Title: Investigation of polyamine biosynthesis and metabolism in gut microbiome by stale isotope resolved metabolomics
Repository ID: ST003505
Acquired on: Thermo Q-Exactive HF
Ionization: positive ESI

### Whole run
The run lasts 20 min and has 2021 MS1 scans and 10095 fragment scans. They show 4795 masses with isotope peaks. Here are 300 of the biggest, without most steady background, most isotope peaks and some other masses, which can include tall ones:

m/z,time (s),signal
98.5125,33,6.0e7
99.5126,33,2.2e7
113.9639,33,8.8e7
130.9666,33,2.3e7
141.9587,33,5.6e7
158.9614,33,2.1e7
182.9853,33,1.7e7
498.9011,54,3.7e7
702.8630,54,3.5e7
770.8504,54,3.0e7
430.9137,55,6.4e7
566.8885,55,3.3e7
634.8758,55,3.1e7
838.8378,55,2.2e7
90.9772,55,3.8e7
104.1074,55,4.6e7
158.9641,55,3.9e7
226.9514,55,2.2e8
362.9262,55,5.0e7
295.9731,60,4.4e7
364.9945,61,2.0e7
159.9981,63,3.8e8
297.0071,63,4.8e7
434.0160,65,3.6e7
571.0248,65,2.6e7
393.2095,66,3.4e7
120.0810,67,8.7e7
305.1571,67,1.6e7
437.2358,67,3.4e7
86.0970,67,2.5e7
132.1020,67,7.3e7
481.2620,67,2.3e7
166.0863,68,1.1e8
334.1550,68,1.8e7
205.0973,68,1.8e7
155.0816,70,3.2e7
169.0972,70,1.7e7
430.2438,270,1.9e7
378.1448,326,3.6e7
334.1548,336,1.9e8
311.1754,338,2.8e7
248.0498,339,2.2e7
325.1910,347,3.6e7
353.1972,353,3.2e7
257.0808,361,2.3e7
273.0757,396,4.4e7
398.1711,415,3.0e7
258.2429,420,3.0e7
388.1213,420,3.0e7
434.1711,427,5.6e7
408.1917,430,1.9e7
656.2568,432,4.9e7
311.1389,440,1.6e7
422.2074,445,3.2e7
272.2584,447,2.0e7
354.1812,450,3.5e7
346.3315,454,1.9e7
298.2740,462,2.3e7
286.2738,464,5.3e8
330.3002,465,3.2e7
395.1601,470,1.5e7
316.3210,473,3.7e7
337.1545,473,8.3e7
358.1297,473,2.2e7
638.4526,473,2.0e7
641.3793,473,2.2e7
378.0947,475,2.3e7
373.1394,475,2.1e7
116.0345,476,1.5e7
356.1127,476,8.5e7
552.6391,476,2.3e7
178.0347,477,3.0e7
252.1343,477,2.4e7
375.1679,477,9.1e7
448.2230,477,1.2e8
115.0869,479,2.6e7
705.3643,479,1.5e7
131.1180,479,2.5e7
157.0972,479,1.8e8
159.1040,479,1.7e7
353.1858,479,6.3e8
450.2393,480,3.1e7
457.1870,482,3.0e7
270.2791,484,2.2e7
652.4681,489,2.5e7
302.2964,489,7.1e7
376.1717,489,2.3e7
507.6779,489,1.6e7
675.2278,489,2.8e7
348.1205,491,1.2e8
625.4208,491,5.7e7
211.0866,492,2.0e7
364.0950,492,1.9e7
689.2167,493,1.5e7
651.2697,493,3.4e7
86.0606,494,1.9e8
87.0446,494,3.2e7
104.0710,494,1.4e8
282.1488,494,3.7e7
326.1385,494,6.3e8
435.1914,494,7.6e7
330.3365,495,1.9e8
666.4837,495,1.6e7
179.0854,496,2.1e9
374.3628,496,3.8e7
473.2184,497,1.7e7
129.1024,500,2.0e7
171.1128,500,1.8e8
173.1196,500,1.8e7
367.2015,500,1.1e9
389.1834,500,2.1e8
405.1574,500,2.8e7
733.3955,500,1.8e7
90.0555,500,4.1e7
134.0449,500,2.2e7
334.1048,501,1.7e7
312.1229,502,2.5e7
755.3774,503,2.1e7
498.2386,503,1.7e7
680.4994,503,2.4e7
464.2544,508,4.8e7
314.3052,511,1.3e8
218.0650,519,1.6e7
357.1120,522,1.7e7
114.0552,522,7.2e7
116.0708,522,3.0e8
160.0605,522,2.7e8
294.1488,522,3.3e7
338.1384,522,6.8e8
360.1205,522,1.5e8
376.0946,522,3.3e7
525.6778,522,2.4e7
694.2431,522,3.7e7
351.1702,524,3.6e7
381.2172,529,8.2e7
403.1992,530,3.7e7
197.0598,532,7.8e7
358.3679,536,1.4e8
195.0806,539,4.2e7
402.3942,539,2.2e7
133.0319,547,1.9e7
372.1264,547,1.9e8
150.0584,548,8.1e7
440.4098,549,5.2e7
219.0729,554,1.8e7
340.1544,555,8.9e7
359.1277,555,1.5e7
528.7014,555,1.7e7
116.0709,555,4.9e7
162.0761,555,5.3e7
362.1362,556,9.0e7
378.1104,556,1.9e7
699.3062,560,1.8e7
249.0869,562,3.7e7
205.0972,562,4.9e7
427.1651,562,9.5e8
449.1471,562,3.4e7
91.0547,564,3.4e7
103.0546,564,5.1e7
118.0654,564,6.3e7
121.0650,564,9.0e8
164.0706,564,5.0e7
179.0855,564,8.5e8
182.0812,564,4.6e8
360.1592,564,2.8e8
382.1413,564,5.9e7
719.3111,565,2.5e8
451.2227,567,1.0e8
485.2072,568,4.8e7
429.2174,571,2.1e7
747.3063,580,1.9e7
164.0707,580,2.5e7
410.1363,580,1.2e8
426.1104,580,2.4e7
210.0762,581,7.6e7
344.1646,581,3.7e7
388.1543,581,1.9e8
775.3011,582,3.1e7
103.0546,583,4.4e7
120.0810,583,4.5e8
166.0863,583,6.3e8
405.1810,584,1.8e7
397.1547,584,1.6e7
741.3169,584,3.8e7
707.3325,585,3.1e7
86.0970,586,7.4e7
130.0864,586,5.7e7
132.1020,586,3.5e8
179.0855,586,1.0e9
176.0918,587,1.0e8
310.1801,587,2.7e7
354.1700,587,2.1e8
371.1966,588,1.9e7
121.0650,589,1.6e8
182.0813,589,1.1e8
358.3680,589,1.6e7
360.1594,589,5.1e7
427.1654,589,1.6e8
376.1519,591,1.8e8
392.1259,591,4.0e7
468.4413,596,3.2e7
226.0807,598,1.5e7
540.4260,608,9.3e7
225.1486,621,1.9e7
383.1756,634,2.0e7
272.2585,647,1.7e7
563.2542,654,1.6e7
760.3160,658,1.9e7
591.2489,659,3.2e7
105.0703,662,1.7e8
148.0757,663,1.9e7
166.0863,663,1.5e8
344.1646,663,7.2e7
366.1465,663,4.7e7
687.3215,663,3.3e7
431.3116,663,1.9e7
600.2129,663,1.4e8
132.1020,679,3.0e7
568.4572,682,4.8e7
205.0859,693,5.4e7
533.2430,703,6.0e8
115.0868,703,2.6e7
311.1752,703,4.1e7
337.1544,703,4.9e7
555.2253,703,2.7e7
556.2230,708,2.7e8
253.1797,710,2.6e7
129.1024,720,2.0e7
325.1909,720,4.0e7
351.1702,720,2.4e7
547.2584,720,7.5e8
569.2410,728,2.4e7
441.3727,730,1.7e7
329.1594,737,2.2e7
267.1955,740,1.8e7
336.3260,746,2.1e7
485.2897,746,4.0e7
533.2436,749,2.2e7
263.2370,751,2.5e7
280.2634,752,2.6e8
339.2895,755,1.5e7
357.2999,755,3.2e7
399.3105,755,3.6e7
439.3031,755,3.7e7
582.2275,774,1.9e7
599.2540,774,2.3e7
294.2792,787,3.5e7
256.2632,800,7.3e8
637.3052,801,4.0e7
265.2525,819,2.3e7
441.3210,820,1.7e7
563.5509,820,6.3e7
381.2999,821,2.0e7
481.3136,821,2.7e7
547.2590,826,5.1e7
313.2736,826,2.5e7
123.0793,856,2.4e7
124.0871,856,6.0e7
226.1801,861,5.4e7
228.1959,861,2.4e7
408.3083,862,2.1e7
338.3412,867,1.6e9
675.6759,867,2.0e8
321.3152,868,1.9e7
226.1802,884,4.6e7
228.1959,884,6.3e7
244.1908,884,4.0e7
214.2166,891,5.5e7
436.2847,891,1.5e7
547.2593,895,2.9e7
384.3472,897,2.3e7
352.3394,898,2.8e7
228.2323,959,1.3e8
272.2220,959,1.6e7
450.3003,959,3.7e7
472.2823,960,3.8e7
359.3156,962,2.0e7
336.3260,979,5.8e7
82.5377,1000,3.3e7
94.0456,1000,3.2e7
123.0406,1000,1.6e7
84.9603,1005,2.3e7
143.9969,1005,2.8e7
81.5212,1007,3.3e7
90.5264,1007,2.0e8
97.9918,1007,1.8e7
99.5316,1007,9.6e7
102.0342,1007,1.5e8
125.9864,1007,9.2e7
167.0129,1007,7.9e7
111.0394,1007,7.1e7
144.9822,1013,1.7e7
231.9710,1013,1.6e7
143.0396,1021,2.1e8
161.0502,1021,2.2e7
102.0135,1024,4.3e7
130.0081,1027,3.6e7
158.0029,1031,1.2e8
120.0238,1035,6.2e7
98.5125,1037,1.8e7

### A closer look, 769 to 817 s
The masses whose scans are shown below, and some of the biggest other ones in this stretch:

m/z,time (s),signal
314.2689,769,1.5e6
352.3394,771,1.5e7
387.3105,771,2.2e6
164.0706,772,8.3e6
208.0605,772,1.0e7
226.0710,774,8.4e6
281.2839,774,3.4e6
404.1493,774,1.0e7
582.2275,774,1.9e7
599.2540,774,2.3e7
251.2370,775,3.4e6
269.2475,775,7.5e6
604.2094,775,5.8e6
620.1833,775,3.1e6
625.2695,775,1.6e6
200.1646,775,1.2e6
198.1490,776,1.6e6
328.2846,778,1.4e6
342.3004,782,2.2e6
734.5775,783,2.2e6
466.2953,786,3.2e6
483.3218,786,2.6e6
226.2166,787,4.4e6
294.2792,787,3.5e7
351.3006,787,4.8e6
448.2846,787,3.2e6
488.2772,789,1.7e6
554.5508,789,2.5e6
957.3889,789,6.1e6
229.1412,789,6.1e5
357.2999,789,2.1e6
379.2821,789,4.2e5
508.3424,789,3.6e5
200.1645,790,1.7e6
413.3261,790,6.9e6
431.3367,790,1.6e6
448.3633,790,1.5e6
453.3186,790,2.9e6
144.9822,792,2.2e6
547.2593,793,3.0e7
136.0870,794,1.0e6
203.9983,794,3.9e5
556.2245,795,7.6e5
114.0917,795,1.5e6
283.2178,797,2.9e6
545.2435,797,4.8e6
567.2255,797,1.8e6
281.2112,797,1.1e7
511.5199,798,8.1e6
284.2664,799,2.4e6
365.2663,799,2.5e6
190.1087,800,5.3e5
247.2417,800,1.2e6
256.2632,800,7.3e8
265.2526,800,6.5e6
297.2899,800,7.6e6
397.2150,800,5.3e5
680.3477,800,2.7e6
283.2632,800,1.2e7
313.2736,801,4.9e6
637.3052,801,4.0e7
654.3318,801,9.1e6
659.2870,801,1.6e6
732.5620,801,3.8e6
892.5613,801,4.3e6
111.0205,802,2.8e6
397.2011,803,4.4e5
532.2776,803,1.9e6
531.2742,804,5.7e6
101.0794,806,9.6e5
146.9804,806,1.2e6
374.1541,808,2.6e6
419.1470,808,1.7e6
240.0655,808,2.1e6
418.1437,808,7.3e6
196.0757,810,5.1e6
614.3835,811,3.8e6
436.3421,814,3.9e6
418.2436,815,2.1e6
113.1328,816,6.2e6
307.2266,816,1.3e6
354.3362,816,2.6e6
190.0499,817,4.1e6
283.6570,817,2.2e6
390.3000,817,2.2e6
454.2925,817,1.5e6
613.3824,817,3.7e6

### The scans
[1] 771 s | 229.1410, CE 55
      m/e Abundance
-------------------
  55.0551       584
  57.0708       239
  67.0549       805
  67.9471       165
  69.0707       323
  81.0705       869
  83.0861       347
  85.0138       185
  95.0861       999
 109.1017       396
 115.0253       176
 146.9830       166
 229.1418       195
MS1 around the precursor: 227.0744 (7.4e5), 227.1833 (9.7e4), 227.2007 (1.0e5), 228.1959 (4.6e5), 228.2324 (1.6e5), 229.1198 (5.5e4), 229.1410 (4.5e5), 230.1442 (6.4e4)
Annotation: Ion formula probably C10H22NaO4+.
Peak formulas, by exact mass: m/z 229.1418 precursor; m/z 109.1017 C8H13+; m/z 95.0861 C7H11+; m/z 83.0861 C6H11+; m/z 81.0705 C6H9+; m/z 69.0707 C5H9+; m/z 67.0549 C5H7+; m/z 57.0708 C4H9+; m/z 55.0551 C4H7+

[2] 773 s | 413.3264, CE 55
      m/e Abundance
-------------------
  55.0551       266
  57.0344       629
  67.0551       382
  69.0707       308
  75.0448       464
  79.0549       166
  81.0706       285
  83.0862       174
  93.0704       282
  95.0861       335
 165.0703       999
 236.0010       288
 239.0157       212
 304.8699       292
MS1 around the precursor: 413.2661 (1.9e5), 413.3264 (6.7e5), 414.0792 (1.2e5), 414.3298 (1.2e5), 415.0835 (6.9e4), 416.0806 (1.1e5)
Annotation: Ion formula C24H45O5+; adduct and structure open.
Peak formulas, by exact mass: m/z 95.0861 C7H11+; m/z 93.0704 C7H9+; m/z 83.0862 C6H11+; m/z 81.0706 C6H9+; m/z 79.0549 C6H7+; m/z 75.0448 C3H7O2+; m/z 69.0707 C5H9+; m/z 67.0551 C5H7+; m/z 57.0344 C3H5O+; m/z 55.0551 C4H7+

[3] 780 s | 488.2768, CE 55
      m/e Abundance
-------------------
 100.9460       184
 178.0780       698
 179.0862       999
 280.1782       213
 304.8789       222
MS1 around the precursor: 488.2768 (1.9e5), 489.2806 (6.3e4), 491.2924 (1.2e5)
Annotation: C29H39NNaO4+; most likely C29H39NO4 as [M+Na]+. No structure assigned. This ion alone may not settle the call.
Peak formulas, by exact mass: m/z 179.0862 C14H11+; m/z 178.0780 C14H10+•

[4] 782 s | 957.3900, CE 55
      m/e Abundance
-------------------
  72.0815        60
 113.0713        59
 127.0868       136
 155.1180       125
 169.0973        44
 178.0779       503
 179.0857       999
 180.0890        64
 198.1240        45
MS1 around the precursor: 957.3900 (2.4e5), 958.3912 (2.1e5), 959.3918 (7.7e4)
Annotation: Small ions: 127.0868 C6H11N2O+, 113.0713 C5H9N2O+, 72.0815 C4H10N+.

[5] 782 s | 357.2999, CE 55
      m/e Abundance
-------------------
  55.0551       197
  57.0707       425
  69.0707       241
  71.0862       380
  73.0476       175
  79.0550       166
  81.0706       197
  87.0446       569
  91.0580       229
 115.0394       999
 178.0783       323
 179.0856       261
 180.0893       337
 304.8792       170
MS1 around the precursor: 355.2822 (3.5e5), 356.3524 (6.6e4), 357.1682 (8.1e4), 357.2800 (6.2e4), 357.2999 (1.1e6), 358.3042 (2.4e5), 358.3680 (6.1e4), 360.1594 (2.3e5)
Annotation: C21H41O4+; most likely C21H40O4 as [M+H]+. No structure assigned.
Peak formulas, by exact mass: m/z 115.0394 C5H7O3+; m/z 87.0446 C4H7O2+; m/z 81.0706 C6H9+; m/z 79.0550 C6H7+; m/z 71.0862 C5H11+; m/z 69.0707 C5H9+; m/z 57.0707 C4H9+; m/z 55.0551 C4H7+

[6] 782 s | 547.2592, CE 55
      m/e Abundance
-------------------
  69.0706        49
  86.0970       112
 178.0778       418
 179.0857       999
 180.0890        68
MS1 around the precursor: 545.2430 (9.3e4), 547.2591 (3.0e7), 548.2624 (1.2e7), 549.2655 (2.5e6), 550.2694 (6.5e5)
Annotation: Ion formula probably C35H35N2O4+.
Peak formulas, by exact mass: m/z 179.0857 C14H11+; m/z 178.0778 C14H10+•; m/z 86.0970 C5H12N+; m/z 69.0706 C5H9+

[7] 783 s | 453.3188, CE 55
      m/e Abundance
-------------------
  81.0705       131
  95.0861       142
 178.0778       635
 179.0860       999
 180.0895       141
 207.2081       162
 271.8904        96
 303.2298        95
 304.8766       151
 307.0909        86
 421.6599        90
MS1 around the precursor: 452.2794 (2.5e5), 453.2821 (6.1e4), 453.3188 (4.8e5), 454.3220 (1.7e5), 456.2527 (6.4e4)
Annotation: Ion formula probably C24H46NaO6+. This ion alone may not settle the call.

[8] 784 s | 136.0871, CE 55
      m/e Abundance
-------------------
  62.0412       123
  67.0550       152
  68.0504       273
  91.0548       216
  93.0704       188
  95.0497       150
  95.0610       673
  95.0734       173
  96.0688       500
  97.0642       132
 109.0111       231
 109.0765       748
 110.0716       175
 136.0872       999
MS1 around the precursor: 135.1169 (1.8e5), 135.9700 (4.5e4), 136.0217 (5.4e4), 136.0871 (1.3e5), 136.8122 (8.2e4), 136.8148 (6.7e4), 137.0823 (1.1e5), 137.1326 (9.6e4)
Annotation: Ion formula C7H10N3+; adduct and structure open.
Peak formulas, by exact mass: m/z 136.0872 precursor; m/z 110.0716 C5H8N3+ loss of C2H2; m/z 109.0765 C6H9N2+ loss of HCN; m/z 95.0610 C5H7N2+ loss of C2H3N; m/z 68.0504 C4H6N+ loss of C3H4N2; m/z 67.0550 C5H7+ loss of C2H3N3

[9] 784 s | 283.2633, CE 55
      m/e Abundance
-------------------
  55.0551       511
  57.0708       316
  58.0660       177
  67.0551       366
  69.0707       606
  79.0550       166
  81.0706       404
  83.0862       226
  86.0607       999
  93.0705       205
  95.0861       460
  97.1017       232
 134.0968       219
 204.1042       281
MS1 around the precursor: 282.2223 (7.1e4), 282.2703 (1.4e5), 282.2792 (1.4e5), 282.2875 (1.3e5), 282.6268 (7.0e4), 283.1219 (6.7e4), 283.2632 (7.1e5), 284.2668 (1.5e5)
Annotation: C18H35O2+; most likely C18H34O2 as [M+H]+. No structure assigned.
Peak formulas, by exact mass: m/z 97.1017 C7H13+; m/z 95.0861 C7H11+; m/z 93.0705 C7H9+; m/z 83.0862 C6H11+; m/z 81.0706 C6H9+; m/z 79.0550 C6H7+; m/z 69.0707 C5H9+; m/z 67.0551 C5H7+; m/z 57.0708 C4H9+; m/z 55.0551 C4H7+

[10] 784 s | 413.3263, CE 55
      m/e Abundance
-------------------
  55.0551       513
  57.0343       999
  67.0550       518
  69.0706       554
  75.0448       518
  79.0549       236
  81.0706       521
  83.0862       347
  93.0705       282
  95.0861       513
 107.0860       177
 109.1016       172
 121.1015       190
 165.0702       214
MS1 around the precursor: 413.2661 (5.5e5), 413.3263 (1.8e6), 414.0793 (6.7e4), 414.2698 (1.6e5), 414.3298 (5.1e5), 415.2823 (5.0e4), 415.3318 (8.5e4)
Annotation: Ion formula C24H45O5+; adduct and structure open.
Peak formulas, by exact mass: m/z 121.1015 C9H13+; m/z 109.1016 C8H13+; m/z 107.0860 C8H11+; m/z 95.0861 C7H11+; m/z 93.0705 C7H9+; m/z 83.0862 C6H11+; m/z 81.0706 C6H9+; m/z 79.0549 C6H7+; m/z 75.0448 C3H7O2+; m/z 69.0706 C5H9+; m/z 67.0550 C5H7+; m/z 57.0343 C3H5O+; m/z 55.0551 C4H7+

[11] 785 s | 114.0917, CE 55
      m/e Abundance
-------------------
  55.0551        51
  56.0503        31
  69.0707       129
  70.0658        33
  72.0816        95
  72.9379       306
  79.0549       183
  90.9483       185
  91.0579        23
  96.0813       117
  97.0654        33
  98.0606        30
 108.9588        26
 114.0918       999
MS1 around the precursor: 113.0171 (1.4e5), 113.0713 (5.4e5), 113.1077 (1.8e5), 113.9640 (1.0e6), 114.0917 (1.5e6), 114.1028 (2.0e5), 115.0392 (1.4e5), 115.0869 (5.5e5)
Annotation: C6H12NO+; most likely C6H11NO as [M+H]+. No structure assigned.
Peak formulas, by exact mass: m/z 114.0918 precursor; m/z 98.0606 C5H8NO+ loss of CH4; m/z 97.0654 C6H9O+ loss of NH3; m/z 96.0813 C6H10N+ loss of H2O; m/z 79.0549 C6H7+ loss of H2O + NH3; m/z 72.0816 C4H10N+ loss of C2H2O; m/z 70.0658 C4H8N+ loss of C2H4O; m/z 69.0707 C5H9+ loss of CH3NO; m/z 56.0503 C3H6N+ loss of C3H6O; m/z 55.0551 C4H7+ loss of C2H5NO
Ranked candidates: Caprolactam, OC1=NCCCCC1 as [M+H]+ 12%; Aminocaproic acid, NCCCCCC(=O)O as [M+H-H2O]+ 4%; Leucine, CC(C)CC(N)C(=O)O as [M+H-H2O]+ 4%; 3-iminohexan-2-one, CCCC(=N)C(C)=O as [M+H]+ 3%; something else 77%

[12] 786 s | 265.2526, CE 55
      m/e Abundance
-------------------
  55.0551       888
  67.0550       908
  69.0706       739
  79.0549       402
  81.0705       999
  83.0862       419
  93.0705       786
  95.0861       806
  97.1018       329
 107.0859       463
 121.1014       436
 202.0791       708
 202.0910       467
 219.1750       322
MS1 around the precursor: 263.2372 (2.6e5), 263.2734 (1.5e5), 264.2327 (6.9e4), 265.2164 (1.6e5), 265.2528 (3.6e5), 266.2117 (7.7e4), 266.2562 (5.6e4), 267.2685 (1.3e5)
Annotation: Elutes with scan 9, and together they fit one molecule, C18H34O2, as [M+H]+ there and [M+H-H2O]+ here. The ion is then C18H33O+.
Peak formulas, by exact mass: m/z 121.1014 C9H13+; m/z 107.0859 C8H11+; m/z 97.1018 C7H13+; m/z 95.0861 C7H11+; m/z 93.0705 C7H9+; m/z 83.0862 C6H11+; m/z 81.0705 C6H9+; m/z 79.0549 C6H7+; m/z 69.0706 C5H9+; m/z 67.0550 C5H7+; m/z 55.0551 C4H7+

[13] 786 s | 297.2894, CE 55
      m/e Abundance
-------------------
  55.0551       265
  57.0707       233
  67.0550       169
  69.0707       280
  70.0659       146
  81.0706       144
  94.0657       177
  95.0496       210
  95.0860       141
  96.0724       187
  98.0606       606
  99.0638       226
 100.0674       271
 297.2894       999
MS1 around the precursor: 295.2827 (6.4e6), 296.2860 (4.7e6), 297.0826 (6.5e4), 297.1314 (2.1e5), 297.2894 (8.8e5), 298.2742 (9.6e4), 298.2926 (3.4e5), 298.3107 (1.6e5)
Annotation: Ion formula probably C18H37N2O+. This ion alone may not settle the call.
Peak formulas, by exact mass: m/z 297.2894 precursor; m/z 98.0606 C5H8NO+; m/z 95.0860 C7H11+; m/z 95.0496 C6H7O+; m/z 94.0657 C6H8N+; m/z 81.0706 C6H9+; m/z 70.0659 C4H8N+; m/z 69.0707 C5H9+; m/z 67.0550 C5H7+; m/z 57.0707 C4H9+; m/z 55.0551 C4H7+

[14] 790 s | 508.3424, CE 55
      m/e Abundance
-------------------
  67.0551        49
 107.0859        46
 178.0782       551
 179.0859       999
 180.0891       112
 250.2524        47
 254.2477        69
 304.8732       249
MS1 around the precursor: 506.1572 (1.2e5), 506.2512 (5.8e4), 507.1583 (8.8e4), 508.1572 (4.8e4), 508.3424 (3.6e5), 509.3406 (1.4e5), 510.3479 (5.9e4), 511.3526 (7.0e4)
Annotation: Ion formula probably C32H46NO4+. Likely class: Fluorenes.
Peak formulas, by exact mass: m/z 179.0859 C14H11+; m/z 178.0782 C14H10+•; m/z 107.0859 C8H11+; m/z 67.0551 C5H7+

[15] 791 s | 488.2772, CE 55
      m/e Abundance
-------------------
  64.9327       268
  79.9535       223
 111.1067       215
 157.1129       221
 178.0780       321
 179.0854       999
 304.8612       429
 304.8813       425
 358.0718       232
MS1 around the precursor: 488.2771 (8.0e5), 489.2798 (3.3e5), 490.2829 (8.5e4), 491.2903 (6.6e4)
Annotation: Ion formula probably C29H39NNaO4+. This ion alone may not settle the call. Some main peaks are unassigned, so the spectrum may be mixed.

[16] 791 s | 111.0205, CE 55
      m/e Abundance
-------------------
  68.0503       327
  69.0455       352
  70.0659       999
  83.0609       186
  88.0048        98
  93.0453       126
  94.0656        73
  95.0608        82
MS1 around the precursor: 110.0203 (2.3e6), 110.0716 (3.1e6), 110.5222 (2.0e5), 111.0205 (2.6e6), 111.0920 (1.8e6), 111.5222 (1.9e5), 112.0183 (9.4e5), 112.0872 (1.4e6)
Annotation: Unassigned. The spectrum may be mixed.

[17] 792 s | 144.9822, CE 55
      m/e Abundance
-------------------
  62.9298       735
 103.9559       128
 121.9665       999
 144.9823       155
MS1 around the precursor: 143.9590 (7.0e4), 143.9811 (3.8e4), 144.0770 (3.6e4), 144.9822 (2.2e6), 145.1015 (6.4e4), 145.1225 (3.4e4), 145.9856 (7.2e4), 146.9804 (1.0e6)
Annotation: Reads as inorganic or metal-containing ion. A better scan would help confirm this.

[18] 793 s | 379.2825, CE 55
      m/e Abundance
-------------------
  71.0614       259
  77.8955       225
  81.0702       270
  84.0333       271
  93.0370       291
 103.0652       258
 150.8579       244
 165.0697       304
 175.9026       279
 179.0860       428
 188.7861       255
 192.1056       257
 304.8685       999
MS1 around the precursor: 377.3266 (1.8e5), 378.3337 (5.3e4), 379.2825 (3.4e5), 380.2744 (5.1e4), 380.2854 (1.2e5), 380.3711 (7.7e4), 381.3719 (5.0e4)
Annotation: Comes out with scan 5, and the two masses fit one molecule, C21H40O4, as [M+H]+ there and [M+Na]+ here. That would make the ion C21H40NaO4+.

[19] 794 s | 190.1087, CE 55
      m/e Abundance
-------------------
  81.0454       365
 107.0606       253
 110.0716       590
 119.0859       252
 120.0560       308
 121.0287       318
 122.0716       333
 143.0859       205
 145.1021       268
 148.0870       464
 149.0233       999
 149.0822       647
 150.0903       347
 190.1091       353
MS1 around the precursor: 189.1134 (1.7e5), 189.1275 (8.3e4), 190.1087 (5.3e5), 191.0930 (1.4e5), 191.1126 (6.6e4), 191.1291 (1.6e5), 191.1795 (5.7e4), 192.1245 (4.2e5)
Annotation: Ion formula probably C9H12N5+.
Peak formulas, by exact mass: m/z 190.1091 precursor; m/z 150.0903 C7H10N4+•; m/z 149.0822 C7H9N4+ loss of C2H3N; m/z 148.0870 C8H10N3+ loss of CH2N2; m/z 122.0716 C6H8N3+ loss of C3H4N2; m/z 120.0560 C6H6N3+ loss of C3H6N2; m/z 110.0716 C5H8N3+ loss of C4H4N2; m/z 107.0606 C6H7N2+ loss of C3H5N3; m/z 81.0454 C4H5N2+

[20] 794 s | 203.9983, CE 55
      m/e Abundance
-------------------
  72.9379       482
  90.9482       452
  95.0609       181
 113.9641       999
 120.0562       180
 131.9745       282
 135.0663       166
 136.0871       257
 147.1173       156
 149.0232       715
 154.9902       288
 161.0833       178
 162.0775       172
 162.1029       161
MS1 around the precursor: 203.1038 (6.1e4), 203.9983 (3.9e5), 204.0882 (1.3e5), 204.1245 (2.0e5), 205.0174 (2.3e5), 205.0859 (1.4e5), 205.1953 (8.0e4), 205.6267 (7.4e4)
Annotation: Unknown.

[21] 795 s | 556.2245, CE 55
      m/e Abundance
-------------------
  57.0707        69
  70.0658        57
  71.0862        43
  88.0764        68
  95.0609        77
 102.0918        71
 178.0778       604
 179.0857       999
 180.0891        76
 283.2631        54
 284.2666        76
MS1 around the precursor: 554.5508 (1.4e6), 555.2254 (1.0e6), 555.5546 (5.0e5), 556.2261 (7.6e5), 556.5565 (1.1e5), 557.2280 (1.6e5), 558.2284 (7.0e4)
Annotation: Small ions: 102.0918 C5H12NO+, 95.0609 C5H7N2+, 88.0764 C4H10NO+, 70.0658 C4H8N+.

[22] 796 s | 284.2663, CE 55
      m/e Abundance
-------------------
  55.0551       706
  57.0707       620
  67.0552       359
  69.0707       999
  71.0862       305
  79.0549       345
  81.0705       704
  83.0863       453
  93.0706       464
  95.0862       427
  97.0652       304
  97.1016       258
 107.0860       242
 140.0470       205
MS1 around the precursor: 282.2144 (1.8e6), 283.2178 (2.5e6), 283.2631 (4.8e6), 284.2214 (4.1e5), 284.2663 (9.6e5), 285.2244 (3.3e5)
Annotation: C18H35O2+; most likely C18H34O2 as [M+H]+. No structure assigned. What was isolated is the M+1 isotope of that ion.

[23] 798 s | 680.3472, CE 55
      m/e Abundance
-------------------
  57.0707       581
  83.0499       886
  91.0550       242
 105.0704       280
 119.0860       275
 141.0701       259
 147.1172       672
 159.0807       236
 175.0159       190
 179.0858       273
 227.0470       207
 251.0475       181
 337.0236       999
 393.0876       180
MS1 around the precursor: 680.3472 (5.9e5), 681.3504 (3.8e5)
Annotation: Small ions: 147.1172 C11H15+, 141.0701 C11H9+, 119.0860 C9H11+, 105.0704 C8H9+, 91.0550 C7H7+, 83.0499 C5H7O+. Commonly read as 91.0550 (benzyl or tropylium), though other structures fit.

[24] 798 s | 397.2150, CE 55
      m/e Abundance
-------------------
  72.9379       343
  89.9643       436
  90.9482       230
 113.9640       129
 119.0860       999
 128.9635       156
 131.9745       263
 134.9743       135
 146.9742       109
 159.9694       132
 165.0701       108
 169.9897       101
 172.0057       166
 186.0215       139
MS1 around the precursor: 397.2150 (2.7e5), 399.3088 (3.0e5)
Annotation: Small ions: 119.0860 C9H11+.

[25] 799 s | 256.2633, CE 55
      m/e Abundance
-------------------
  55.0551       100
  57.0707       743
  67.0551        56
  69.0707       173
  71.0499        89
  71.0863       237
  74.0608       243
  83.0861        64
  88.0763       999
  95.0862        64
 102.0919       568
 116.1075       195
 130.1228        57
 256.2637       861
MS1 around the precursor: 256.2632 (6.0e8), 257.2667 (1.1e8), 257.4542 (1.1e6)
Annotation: [M+H]+ of C16H33NO; probably Palmitamide, CCCCCCCCCCCCCCCC(N)=O or a near isomer.
Peak formulas, by exact mass: m/z 256.2637 precursor; m/z 130.1228 C7H16NO+; m/z 116.1075 C6H14NO+; m/z 102.0919 C5H12NO+; m/z 95.0862 C7H11+; m/z 88.0763 C4H10NO+; m/z 83.0861 C6H11+; m/z 74.0608 C3H8NO+; m/z 71.0863 C5H11+; m/z 71.0499 C4H7O+; m/z 69.0707 C5H9+; m/z 67.0551 C5H7+; m/z 57.0707 C4H9+; m/z 55.0551 C4H7+

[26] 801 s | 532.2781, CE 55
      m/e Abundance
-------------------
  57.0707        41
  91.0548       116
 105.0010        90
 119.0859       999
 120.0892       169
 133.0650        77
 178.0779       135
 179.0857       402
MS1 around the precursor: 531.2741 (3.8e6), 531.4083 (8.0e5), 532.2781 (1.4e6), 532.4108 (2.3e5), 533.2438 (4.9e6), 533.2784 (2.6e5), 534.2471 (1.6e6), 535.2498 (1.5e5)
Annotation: Small ions: 133.0650 C9H9O+, 119.0859 C9H11+, 91.0548 C7H7+.

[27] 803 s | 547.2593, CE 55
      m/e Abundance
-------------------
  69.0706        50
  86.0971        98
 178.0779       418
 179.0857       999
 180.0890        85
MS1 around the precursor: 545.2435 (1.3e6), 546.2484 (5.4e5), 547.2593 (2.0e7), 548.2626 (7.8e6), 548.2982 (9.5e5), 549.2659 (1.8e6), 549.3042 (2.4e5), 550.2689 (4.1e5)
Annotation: Ion formula probably C35H35N2O4+.
Peak formulas, by exact mass: m/z 179.0857 C14H11+; m/z 178.0779 C14H10+•; m/z 86.0971 C5H12N+; m/z 69.0706 C5H9+

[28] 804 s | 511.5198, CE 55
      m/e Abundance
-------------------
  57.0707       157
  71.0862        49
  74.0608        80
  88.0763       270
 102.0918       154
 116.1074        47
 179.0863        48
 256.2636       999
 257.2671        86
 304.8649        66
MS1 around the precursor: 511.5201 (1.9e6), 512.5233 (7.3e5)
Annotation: Elutes with scan 25, and the two masses fit one molecule, C16H33NO, as [M+H]+ there and [2M+H]+ here. That would make the ion C32H67N2O2+.

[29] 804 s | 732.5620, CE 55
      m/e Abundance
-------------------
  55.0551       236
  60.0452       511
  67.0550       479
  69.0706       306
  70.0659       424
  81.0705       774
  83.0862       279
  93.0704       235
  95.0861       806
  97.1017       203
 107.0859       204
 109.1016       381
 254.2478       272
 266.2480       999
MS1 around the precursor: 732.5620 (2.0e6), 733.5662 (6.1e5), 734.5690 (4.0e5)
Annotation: Ion formula probably C40H78NO10+. This spectrum alone may not be enough to confirm it.
Peak formulas, by exact mass: m/z 109.1016 C8H13+; m/z 107.0859 C8H11+; m/z 97.1017 C7H13+; m/z 95.0861 C7H11+; m/z 93.0704 C7H9+; m/z 83.0862 C6H11+; m/z 81.0705 C6H9+; m/z 70.0659 C4H8N+; m/z 69.0706 C5H9+; m/z 67.0550 C5H7+; m/z 60.0452 C2H6NO+; m/z 55.0551 C4H7+

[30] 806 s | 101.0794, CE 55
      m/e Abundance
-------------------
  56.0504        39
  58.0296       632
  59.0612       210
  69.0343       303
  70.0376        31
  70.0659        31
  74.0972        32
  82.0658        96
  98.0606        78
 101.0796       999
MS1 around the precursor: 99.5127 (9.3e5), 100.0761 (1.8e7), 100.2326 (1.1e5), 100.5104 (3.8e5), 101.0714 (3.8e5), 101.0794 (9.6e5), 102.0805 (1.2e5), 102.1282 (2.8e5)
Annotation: No confident match or formula.

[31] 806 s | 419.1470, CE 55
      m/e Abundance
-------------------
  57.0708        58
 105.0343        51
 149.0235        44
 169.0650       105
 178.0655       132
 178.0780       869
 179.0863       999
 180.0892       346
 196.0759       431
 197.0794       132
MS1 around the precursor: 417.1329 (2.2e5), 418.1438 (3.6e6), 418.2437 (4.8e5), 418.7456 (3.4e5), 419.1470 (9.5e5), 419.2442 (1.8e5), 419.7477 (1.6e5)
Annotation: C28H20NO3+; most likely C28H19NO3 as [M+H]+. No structure assigned. What was isolated is the M+1 isotope of that ion.

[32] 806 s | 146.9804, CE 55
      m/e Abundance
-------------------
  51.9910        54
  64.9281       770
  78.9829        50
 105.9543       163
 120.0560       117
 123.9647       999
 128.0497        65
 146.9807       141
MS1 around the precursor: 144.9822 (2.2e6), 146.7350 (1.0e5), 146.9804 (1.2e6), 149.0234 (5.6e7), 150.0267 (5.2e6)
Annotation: Reads as magnesium adduct ion (MgC2H4N2O2Cl+).

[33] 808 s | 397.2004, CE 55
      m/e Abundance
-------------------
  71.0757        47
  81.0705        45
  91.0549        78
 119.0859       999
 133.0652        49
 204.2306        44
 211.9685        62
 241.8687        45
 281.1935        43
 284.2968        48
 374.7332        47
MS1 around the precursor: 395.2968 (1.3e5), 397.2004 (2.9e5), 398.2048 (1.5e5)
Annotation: Small ions: 119.0859 C9H11+, 91.0549 C7H7+.

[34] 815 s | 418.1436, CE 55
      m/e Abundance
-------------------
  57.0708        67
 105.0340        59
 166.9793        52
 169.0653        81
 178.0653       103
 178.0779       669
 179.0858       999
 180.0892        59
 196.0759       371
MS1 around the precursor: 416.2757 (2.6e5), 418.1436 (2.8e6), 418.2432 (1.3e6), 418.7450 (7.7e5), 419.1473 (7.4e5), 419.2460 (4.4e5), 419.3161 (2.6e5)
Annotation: C28H20NO3+; most likely C28H19NO3 as [M+H]+. No structure assigned.
Peak formulas, by exact mass: m/z 196.0759 C13H10NO+; m/z 179.0858 C14H11+; m/z 178.0779 C14H10+•; m/z 178.0653 C13H8N+; m/z 169.0653 C12H9O+; m/z 105.0340 C7H5O+

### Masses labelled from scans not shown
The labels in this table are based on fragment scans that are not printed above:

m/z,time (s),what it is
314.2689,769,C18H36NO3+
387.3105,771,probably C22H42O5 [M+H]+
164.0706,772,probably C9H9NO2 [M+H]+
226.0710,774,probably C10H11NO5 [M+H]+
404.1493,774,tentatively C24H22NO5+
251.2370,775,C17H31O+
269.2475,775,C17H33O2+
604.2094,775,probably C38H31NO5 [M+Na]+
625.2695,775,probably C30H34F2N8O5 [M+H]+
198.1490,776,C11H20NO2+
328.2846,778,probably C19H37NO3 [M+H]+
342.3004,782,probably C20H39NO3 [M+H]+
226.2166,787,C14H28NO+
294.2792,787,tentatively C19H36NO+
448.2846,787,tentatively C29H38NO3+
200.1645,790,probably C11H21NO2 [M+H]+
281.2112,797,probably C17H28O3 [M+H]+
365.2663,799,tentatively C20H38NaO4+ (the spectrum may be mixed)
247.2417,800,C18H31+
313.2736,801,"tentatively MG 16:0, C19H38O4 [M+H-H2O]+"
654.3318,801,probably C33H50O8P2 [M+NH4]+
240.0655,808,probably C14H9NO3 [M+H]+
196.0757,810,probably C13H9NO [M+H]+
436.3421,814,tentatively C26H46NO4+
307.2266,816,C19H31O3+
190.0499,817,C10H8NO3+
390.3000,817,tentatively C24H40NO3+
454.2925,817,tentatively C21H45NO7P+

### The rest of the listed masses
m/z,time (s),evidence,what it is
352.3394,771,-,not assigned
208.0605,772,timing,probably [M+H-H2O]+ of the molecule that gives 226.0710 (C10H11NO5)
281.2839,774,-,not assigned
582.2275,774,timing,probably [M+H]+ of the molecule that gives 604.2094 (C38H31NO5)
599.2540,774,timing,probably [M+NH4]+ of the molecule that gives 604.2094 (C38H31NO5)
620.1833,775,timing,probably [M+K]+ of the molecule that gives 604.2094 (C38H31NO5)
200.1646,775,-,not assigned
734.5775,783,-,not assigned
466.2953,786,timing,probably [M+H]+ of the molecule that gives 488.2772 (C29H39NO4)
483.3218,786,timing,probably [M+NH4]+ of the molecule that gives 488.2772 (C29H39NO4)
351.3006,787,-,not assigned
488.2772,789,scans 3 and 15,probably C29H39NO4 [M+Na]+
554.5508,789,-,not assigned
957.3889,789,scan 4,not assigned
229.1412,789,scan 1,tentatively C10H22NaO4+
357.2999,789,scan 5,probably C21H40O4 [M+H]+
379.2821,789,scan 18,probably C21H40NaO4+ (the spectrum may be mixed)
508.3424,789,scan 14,tentatively C32H46NO4+
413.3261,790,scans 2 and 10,C24H45O5+
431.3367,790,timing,probably [M+H]+ of the molecule that gives 453.3186 (tentatively C24H46O6)
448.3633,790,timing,probably [M+NH4]+ of the molecule that gives 453.3186 (tentatively C24H46O6)
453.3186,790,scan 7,"tentatively C24H46NaO6+, which with 431.3367 and 448.3633 fits [M+Na]+ of C24H46O6"
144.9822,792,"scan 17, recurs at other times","probably an inorganic or metal-containing ion (perhaps background, or a peak's tail)"
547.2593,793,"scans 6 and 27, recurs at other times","tentatively C35H35N2O4+ (perhaps background, or a peak's tail)"
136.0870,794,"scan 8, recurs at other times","C7H10N3+ (perhaps background, or a peak's tail)"
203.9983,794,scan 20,not assigned
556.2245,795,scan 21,not assigned
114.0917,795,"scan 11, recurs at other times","probably C6H11NO [M+H]+ (perhaps background, or a peak's tail)"
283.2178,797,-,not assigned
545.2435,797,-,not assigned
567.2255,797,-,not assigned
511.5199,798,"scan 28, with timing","probably [2M+H]+ of the molecule that gives 256.2632 (likely Palmitamide or an isomer), usually a lab contaminant"
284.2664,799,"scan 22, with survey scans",probably an isotope peak of 283.2632
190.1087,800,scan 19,tentatively C9H12N5+
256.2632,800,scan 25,"likely Palmitamide or an isomer, C16H33NO [M+H]+, usually a lab contaminant"
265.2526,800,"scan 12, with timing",probably [M+H-H2O]+ of the molecule that gives 283.2632 (C18H34O2)
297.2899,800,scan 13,tentatively C18H37N2O+
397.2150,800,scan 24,not assigned
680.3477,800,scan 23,not assigned
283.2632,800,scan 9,probably C18H34O2 [M+H]+
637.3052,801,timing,probably [M+H]+ of the molecule that gives 654.3318 (C33H50O8P2)
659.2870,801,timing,probably [M+Na]+ of the molecule that gives 654.3318 (C33H50O8P2)
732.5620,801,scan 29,tentatively C40H78NO10+
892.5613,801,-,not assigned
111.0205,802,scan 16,not assigned
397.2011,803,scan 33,not assigned
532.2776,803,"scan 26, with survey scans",probably an isotope peak of 531.2742
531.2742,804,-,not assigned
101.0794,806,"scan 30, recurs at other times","not assigned (perhaps background, or a peak's tail)"
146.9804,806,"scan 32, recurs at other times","probably a magnesium adduct ion (perhaps background, or a peak's tail)"
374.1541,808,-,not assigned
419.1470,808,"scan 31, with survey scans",probably an isotope peak of 418.1437
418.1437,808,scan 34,probably C28H19NO3 [M+H]+
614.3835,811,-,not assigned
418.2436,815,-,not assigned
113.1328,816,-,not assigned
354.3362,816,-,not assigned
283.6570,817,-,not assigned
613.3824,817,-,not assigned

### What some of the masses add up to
- At 774 s, 2 masses probably come from one molecule, C10H11NO5: 226.0710 [M+H]+ and 208.0605 [M+H-H2O]+.
- At 775 s, 4 masses probably come from one molecule, C38H31NO5: 604.2094 [M+Na]+, 582.2275 [M+H]+, 599.2540 [M+NH4]+ and 620.1833 [M+K]+.
- At 789 s, 3 masses probably come from one molecule, C29H39NO4: 488.2772 [M+Na]+, 466.2953 [M+H]+ and 483.3218 [M+NH4]+.
- At 790 s, 3 masses probably come from one molecule, C24H46O6: 453.3186 [M+Na]+, 431.3367 [M+H]+ and 448.3633 [M+NH4]+.
- At 800 s, 2 masses probably come from one molecule, likely Palmitamide or an isomer (C16H33NO), usually a lab contaminant: 256.2632 [M+H]+ and 511.5199 [2M+H]+.
- At 800 s, 2 masses probably come from one molecule, C18H34O2: 283.2632 [M+H]+ and 265.2526 [M+H-H2O]+.
- At 801 s, 3 masses probably come from one molecule, C33H50O8P2: 654.3318 [M+NH4]+, 637.3052 [M+H]+ and 659.2870 [M+Na]+.